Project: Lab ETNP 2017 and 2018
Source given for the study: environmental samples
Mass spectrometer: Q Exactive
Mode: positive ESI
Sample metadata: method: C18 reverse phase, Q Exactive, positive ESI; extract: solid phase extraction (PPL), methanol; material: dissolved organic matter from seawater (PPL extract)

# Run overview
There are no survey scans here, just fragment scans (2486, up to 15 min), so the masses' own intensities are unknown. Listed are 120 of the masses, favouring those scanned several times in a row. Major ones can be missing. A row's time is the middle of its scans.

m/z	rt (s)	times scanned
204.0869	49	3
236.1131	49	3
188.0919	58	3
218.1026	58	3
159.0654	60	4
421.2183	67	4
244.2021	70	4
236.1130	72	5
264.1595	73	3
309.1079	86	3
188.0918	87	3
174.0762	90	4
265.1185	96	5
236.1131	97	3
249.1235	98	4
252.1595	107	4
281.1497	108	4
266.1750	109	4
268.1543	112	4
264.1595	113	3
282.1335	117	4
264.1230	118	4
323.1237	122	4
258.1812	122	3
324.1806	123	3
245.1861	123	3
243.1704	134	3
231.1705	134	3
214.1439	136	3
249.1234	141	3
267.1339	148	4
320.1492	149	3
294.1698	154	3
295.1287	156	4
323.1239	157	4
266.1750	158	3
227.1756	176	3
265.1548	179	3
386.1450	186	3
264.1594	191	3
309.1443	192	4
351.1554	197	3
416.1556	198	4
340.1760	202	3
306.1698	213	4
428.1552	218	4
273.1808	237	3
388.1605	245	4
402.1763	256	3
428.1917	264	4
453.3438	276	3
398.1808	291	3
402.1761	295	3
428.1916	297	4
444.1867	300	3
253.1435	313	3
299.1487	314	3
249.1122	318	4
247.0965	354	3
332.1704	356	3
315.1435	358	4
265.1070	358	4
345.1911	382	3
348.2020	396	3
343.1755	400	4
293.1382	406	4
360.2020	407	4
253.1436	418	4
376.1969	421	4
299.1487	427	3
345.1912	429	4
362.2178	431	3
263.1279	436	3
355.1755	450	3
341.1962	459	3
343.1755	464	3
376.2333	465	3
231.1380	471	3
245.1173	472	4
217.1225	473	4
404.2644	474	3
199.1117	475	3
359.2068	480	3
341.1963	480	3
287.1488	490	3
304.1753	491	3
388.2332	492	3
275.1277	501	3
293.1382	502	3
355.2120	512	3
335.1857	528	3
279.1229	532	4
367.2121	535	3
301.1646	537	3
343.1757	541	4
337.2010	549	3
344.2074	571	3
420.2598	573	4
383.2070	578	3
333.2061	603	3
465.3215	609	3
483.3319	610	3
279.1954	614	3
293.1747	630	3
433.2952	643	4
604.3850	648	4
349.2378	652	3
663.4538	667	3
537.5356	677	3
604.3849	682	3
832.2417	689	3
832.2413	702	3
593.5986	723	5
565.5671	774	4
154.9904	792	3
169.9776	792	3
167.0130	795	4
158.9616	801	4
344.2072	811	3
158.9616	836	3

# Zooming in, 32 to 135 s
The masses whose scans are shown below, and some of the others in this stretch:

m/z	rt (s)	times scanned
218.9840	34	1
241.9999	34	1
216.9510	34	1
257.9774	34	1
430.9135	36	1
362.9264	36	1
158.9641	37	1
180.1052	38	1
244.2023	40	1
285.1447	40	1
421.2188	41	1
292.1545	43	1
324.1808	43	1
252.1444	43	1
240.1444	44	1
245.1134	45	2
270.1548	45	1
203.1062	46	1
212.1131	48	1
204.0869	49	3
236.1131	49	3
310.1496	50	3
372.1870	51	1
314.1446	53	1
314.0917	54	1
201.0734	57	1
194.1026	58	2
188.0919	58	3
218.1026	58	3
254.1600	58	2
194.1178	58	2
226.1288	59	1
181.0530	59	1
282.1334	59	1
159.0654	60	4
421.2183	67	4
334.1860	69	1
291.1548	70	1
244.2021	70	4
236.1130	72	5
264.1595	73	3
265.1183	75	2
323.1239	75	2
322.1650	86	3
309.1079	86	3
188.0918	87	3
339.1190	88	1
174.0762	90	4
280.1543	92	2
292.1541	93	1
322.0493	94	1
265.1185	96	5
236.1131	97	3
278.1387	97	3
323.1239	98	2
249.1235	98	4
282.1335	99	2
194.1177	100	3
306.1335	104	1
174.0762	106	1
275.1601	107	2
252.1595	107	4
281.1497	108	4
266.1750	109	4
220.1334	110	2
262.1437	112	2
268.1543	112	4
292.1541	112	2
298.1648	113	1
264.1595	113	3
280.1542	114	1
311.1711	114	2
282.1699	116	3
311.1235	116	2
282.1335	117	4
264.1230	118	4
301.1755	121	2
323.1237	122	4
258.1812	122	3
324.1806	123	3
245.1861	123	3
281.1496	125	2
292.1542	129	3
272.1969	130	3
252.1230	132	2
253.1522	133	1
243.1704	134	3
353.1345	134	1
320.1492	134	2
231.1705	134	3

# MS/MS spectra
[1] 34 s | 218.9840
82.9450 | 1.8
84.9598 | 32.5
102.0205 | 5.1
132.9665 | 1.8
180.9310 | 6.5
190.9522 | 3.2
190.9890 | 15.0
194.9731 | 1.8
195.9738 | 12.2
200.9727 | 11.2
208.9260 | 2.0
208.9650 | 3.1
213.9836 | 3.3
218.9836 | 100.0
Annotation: Reads as inorganic or metal-containing ion. (p = 0.80)

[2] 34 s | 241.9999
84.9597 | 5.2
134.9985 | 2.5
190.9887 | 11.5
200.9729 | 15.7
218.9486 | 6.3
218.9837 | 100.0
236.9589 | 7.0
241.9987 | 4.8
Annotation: Reads as inorganic or metal-containing ion. (p = 0.80)

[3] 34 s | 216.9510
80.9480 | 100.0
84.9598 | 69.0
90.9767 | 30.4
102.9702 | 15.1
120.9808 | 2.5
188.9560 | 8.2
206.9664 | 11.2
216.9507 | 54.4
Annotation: Reads as inorganic or metal-containing ion. (p = 0.80)

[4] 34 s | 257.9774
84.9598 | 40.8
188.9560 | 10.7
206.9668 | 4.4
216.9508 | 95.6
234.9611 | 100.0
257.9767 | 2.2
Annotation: Reads as inorganic or metal-containing ion. (p = 0.80)

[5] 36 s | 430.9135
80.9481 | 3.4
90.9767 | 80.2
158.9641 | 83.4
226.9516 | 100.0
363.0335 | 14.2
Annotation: Reads as salt cluster ion. (p = 0.84)

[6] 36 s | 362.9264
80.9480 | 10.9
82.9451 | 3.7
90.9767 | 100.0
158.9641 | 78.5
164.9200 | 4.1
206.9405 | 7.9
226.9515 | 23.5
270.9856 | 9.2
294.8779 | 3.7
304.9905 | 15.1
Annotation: Reads as salt cluster ion. (p = 0.94)

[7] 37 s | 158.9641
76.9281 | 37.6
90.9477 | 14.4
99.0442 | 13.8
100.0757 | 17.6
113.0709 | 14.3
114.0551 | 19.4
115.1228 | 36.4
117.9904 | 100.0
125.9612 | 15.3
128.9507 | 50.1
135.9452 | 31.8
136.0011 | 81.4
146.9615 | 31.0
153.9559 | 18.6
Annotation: No confident match or formula.

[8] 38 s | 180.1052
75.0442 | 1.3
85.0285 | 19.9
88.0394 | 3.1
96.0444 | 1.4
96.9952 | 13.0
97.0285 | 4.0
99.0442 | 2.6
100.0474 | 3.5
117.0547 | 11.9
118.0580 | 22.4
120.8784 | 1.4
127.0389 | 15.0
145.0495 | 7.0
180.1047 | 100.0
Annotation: Fragments with one fitting formula: 75.0442 C3H7O2+.

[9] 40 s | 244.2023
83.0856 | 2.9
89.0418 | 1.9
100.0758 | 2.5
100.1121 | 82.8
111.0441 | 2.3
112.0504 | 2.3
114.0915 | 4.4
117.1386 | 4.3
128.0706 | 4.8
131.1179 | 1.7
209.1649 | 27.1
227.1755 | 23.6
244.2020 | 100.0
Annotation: [M+H]+ of C12H25N3O2; best candidate, uncertain: N'-(6-aminohexyl)hexanediamide, NCCCCCCNC(=O)CCCCC(N)=O. (p = 0.52).
Possible structures for C12H25N3O2 [M+H]+ (probability): N'-(6-aminohexyl)hexanediamide, NCCCCCCNC(=O)CCCCC(N)=O, p=0.52; other, p=0.48

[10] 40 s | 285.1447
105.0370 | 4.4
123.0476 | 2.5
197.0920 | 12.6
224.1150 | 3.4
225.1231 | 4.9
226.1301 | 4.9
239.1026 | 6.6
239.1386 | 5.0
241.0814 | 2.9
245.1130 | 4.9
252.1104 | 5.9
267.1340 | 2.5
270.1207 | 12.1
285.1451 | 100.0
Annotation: [M+H]+ of C13H20N2O5, probably Palythene, CC=CNC1=C(OC)C(=NCC(=O)O)CC(O)(CO)C1. (p = 0.74). Class: Carboxylic acids and derivatives.
Possible structures for C13H20N2O5 [M+H]+ (probability): Palythene, CC=CNC1=C(OC)C(=NCC(=O)O)CC(O)(CO)C1, p=0.74; other, p=0.26

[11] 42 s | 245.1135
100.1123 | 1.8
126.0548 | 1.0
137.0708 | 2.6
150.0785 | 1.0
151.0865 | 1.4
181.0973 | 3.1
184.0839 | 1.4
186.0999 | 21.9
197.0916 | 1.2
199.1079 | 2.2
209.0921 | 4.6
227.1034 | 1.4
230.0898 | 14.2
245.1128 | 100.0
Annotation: [M+H]+ of C10H16N2O5, probably Palythine, COC1=C(NCC(=O)O)CC(O)(CO)CC1=N. (p = 0.79). Class: Carboxylic acids and derivatives.
Possible structures for C10H16N2O5 [M+H]+ (probability): Palythine, COC1=C(NCC(=O)O)CC(O)(CO)CC1=N, p=0.79; other, p=0.21

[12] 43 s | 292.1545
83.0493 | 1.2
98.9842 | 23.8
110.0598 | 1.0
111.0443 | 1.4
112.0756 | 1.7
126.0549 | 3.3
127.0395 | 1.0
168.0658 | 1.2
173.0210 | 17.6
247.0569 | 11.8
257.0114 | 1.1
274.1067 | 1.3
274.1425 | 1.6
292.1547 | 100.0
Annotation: Ion formula probably C16H22NO4+.

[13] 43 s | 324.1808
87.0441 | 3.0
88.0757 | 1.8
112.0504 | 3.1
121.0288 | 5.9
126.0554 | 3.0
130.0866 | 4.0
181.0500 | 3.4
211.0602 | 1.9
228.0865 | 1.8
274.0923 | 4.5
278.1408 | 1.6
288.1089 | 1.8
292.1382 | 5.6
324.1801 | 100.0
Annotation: Ion C17H26NO5+, likely [M+H]+ of C17H25NO5; structure open. (p = 0.77)

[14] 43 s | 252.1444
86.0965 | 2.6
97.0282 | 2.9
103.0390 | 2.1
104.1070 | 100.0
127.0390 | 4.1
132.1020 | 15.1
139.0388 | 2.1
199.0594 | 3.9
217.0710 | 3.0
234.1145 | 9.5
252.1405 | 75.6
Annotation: Candidate ion formulas, none certain: C10H22NO6+ 0.89. Fragments with one fitting formula: 132.1020 C6H14NO2+, 104.1070 C5H14NO+.

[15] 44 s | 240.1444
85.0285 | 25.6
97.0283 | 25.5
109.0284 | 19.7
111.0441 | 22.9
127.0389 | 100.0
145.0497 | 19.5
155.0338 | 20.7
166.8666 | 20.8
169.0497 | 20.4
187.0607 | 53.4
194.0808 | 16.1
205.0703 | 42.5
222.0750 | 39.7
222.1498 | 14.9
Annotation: Ion formula probably C9H22NO6+. The call may need more than this one scan.

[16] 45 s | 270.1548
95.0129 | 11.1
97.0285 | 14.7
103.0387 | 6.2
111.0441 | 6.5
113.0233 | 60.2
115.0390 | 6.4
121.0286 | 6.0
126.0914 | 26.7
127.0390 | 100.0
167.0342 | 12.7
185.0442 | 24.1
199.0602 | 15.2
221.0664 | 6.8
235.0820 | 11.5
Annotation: Ion formula probably C10H24NO7+. Another ion of the same compound would help confirm this. (p = 0.75)

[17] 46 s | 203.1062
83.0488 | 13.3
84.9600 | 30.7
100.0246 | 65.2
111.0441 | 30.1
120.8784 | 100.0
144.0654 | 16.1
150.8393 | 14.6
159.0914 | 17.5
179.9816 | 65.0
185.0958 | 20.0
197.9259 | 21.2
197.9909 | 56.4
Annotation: Mass differences fit H2O to 185.0958. Fragments with one fitting formula: 159.0914 C10H11N2+, 111.0441 C6H7O2+, 83.0488 C5H7O+.

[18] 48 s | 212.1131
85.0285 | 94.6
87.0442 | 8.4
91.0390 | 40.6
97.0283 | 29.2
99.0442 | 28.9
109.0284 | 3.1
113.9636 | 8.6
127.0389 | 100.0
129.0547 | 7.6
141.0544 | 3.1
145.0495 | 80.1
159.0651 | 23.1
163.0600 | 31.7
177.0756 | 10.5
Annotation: [M+NH4]+ of C7H14O6; a weak lead is Methyl beta-galactoside, COC1OC(CO)C(O)C(O)C1O or something close to it. (p = 0.50) Class: Organooxygen compounds.

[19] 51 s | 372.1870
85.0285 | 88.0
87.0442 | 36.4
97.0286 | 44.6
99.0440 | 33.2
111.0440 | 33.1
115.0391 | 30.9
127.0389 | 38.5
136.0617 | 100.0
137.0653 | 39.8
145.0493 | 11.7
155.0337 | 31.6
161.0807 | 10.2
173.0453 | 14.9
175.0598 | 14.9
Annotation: Ion C14H30NO10+, likely [M+NH4]+ of C14H26O10; structure open. This scan alone may not settle the call. (p = 0.90)

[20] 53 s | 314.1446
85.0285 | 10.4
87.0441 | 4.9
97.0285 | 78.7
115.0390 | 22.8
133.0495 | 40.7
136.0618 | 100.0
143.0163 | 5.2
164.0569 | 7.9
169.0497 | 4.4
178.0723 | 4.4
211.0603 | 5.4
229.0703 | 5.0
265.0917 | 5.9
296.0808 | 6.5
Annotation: Ion C11H24NO9+, likely [M+NH4]+ of C11H20O9; structure open. (p = 0.94) Class: Organooxygen compounds.

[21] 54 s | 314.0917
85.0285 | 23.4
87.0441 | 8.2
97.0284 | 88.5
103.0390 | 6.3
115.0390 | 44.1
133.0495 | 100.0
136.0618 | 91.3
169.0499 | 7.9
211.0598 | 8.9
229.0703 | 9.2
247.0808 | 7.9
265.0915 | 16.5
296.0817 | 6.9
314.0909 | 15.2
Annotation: [M+H]+ of C11H15N5O4S; a weak lead is 5'-Deoxy-5'-(methylsulfinyl)adenosine, C[S+]([O-])CC1OC(n2cnc3c(N)ncnc32)C(O)C1O or something close to it. (p = 0.60).
Possible structures for C11H15N5O4S [M+H]+ (probability): 5'-Deoxy-5'-(methylsulfinyl)adenosine, C[S+]([O-])CC1OC(n2cnc3c(N)ncnc32)C(O)C1O, p=0.10; other, p=0.90

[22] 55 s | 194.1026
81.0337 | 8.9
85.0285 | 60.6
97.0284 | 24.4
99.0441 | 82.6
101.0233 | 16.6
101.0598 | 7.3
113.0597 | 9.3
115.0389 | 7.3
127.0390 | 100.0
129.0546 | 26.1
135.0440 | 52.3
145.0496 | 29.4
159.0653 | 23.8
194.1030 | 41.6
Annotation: Ion C7H16NO5+, likely [M+NH4]+ of C7H12O5; structure open. (p = 0.98)

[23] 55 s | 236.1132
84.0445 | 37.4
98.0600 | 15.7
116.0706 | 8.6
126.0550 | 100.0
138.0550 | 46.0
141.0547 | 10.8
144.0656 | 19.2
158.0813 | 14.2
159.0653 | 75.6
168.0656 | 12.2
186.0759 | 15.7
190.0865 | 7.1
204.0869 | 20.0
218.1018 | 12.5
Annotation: Ion C9H18NO6+, likely [M+H]+ of C9H17NO6; structure open. (p = 0.89)

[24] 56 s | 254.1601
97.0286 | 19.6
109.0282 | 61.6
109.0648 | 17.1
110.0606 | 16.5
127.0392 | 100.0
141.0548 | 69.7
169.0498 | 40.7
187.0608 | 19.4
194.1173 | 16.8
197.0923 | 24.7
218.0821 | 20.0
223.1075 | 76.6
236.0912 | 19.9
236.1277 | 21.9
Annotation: Ion formula probably C10H24NO6+. The call may need more than this one scan. (p = 0.70).
Possible structures for C10H20O6 [M+NH4]+ (probability): O=CCOCCOCCOCCOCCO, p=0.16; OCCOCCOCCOCC1OCCO1 (in silico), p=0.06; other, p=0.78

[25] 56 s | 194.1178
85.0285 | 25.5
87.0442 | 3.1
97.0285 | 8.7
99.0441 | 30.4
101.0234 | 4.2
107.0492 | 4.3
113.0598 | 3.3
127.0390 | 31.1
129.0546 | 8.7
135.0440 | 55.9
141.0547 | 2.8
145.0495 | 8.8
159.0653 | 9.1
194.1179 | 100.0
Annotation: Mass differences fit C3H9N to 135.0440. Fragments with one fitting formula: 113.0598 C6H9O2+, 107.0492 C7H7O+, 99.0441 C5H7O2+, 97.0285 C5H5O2+, 85.0285 C4H5O2+.

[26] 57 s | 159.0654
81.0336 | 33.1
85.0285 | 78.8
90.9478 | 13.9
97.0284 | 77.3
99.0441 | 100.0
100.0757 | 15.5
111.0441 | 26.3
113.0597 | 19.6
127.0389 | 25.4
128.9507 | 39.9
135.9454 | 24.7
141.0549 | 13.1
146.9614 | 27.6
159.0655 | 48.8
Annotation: Comes out with scan 22, and together they fit one molecule, C7H12O5, as [M+NH4]+ there and [M+H-H2O]+ here. So this ion is probably C7H11O4+.

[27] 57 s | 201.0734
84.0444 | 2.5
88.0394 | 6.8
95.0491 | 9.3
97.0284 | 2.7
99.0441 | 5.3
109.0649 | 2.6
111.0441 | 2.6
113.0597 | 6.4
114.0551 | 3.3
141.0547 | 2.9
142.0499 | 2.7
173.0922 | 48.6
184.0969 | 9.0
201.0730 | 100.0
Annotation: Ion formula probably C7H14NaO5+. Another ion of the same compound would help confirm this.

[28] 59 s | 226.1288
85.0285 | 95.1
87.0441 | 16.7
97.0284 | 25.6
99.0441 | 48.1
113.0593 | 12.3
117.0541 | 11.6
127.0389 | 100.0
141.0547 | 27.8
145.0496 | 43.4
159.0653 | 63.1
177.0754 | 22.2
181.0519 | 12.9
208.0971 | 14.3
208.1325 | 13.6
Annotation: Composition C8H20NO6+; not identified further. (p = 1.00)

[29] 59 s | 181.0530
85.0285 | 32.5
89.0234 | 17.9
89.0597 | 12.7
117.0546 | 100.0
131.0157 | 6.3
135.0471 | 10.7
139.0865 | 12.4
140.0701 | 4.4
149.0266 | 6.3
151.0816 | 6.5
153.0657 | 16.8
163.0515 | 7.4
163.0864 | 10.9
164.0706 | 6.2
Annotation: Ion C6H13O4S+, likely [M+H]+ of C6H12O4S; structure open. (p = 0.89)

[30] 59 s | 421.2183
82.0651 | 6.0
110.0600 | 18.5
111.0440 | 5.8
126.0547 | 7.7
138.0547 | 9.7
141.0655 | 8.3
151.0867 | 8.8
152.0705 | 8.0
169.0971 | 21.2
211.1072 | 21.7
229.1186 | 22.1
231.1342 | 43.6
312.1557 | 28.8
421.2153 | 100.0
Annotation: Candidate ion formulas, none certain: C18H33N2O9+ 0.53. Fragments with one fitting formula: 169.0971 C8H13N2O2+, 151.0867 C8H11N2O+, 141.0655 C6H9N2O2+, 138.0547 C7H8NO2+, 110.0600 C6H8NO+.

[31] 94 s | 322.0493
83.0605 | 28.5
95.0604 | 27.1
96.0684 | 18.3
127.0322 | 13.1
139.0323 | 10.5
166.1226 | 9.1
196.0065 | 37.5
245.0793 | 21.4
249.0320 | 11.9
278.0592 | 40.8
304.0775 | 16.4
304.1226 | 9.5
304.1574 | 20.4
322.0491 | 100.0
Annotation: Candidate ion formulas, none certain: C13H12N3O5S+ 0.78. The first would be C13H11N3O5S as [M+H]+. Mass differences fit CO2 to 278.0592. Fragments with one fitting formula: 95.0604 C5H7N2+, 83.0605 C4H7N2+.

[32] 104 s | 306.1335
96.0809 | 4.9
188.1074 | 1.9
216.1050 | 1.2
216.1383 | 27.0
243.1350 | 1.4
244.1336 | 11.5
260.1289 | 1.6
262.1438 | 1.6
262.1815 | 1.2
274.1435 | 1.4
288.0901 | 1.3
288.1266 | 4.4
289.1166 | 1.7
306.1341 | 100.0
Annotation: Ion formula probably C16H20NO5+. (p = 0.89)

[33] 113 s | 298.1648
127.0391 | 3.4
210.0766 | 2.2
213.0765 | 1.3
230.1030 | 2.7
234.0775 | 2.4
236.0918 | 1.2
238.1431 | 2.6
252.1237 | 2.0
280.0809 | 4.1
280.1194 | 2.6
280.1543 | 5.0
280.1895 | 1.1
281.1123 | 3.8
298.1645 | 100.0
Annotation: Composition C15H24NO5+; not identified further. (p = 0.91).
Possible structures for C15H23NO5 [M+H]+ (probability): CC1CCC2C(C)C(=O)N(O)C3OC4(C)CCC1C23OO4, p=0.20; other, p=0.80

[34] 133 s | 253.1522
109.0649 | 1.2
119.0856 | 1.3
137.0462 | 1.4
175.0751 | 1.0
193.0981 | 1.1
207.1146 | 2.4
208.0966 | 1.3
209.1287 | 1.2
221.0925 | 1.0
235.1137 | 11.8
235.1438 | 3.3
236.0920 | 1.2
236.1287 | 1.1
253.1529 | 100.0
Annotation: Composition C11H22N2NaO3+; not identified further. Another ion of the same compound would help confirm this.

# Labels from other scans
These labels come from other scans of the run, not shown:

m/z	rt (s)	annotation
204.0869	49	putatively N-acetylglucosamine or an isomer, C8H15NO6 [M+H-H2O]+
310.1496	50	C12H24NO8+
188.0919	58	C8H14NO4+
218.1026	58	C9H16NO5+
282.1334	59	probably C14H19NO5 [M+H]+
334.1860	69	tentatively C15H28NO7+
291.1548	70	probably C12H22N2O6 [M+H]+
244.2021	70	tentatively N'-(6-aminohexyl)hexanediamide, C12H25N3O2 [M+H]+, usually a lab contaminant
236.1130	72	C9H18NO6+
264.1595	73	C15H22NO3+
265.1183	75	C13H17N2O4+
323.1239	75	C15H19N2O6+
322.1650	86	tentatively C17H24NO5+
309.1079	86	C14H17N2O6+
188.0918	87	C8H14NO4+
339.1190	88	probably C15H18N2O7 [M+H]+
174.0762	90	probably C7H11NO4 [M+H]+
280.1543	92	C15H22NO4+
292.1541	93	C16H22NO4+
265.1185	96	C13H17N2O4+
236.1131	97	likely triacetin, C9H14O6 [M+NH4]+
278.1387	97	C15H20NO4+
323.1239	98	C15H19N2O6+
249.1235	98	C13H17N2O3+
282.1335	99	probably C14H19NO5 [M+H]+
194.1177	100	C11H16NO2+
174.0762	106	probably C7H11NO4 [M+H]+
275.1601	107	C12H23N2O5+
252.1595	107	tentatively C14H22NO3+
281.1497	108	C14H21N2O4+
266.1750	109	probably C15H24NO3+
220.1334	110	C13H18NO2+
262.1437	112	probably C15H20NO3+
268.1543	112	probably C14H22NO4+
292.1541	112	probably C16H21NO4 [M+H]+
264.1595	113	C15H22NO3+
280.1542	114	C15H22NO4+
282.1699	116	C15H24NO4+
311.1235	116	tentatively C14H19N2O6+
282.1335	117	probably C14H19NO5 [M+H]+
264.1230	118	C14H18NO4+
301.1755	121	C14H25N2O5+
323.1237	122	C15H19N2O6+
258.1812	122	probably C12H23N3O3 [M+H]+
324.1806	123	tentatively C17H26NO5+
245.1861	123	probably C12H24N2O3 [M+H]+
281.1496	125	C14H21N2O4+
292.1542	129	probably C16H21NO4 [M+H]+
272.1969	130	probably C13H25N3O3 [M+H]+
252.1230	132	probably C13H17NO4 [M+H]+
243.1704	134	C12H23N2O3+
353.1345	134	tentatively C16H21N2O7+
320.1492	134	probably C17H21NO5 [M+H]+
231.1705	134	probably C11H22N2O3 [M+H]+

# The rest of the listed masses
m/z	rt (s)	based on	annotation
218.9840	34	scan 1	probably an inorganic or metal-containing ion
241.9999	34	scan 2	probably an inorganic or metal-containing ion
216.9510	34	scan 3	probably an inorganic or metal-containing ion
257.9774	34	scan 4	probably an inorganic or metal-containing ion
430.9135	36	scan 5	probably a salt cluster ion
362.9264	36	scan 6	probably a salt cluster ion
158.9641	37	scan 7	unassigned
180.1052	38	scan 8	unassigned
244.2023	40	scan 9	tentatively N'-(6-aminohexyl)hexanediamide, C12H25N3O2 [M+H]+, usually a lab contaminant
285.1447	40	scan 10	likely Palythene, C13H20N2O5 [M+H]+
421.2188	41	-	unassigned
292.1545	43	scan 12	tentatively C16H22NO4+
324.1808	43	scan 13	probably C17H25NO5 [M+H]+
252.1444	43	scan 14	unassigned
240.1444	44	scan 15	tentatively C9H22NO6+
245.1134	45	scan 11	likely Palythine, C10H16N2O5 [M+H]+
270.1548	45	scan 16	tentatively C10H24NO7+
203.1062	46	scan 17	unassigned
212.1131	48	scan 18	tentatively Methyl beta-galactoside or an isomer, C7H14O6 [M+NH4]+
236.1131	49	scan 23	probably C9H17NO6 [M+H]+
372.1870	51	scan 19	probably C14H26O10 [M+NH4]+
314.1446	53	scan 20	probably C11H20O9 [M+NH4]+
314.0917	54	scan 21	tentatively 5'-Deoxy-5'-(methylsulfinyl)adenosine or an isomer, C11H15N5O4S [M+H]+
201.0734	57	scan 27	tentatively C7H14NaO5+
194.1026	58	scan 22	probably C7H12O5 [M+NH4]+
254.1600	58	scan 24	tentatively C10H24NO6+
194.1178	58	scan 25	unassigned
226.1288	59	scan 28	C8H20NO6+
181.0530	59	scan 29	probably C6H12O4S [M+H]+
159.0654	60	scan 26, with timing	probably [M+H-H2O]+ of the molecule that gives 194.1026 (C7H12O5)
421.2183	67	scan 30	unassigned
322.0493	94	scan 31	unassigned
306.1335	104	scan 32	tentatively C16H20NO5+
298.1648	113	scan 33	C15H24NO5+
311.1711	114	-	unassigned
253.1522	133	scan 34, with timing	probably [M+Na]+ of the molecule that gives 231.1705 (C11H22N2O3)

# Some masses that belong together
- At 58 s, 2 masses probably come from one molecule, C7H12O5: 194.1026 [M+NH4]+ and 159.0654 [M+H-H2O]+.
- At 134 s, 2 masses probably come from one molecule, C11H22N2O3: 231.1705 [M+H]+ and 253.1522 [M+Na]+.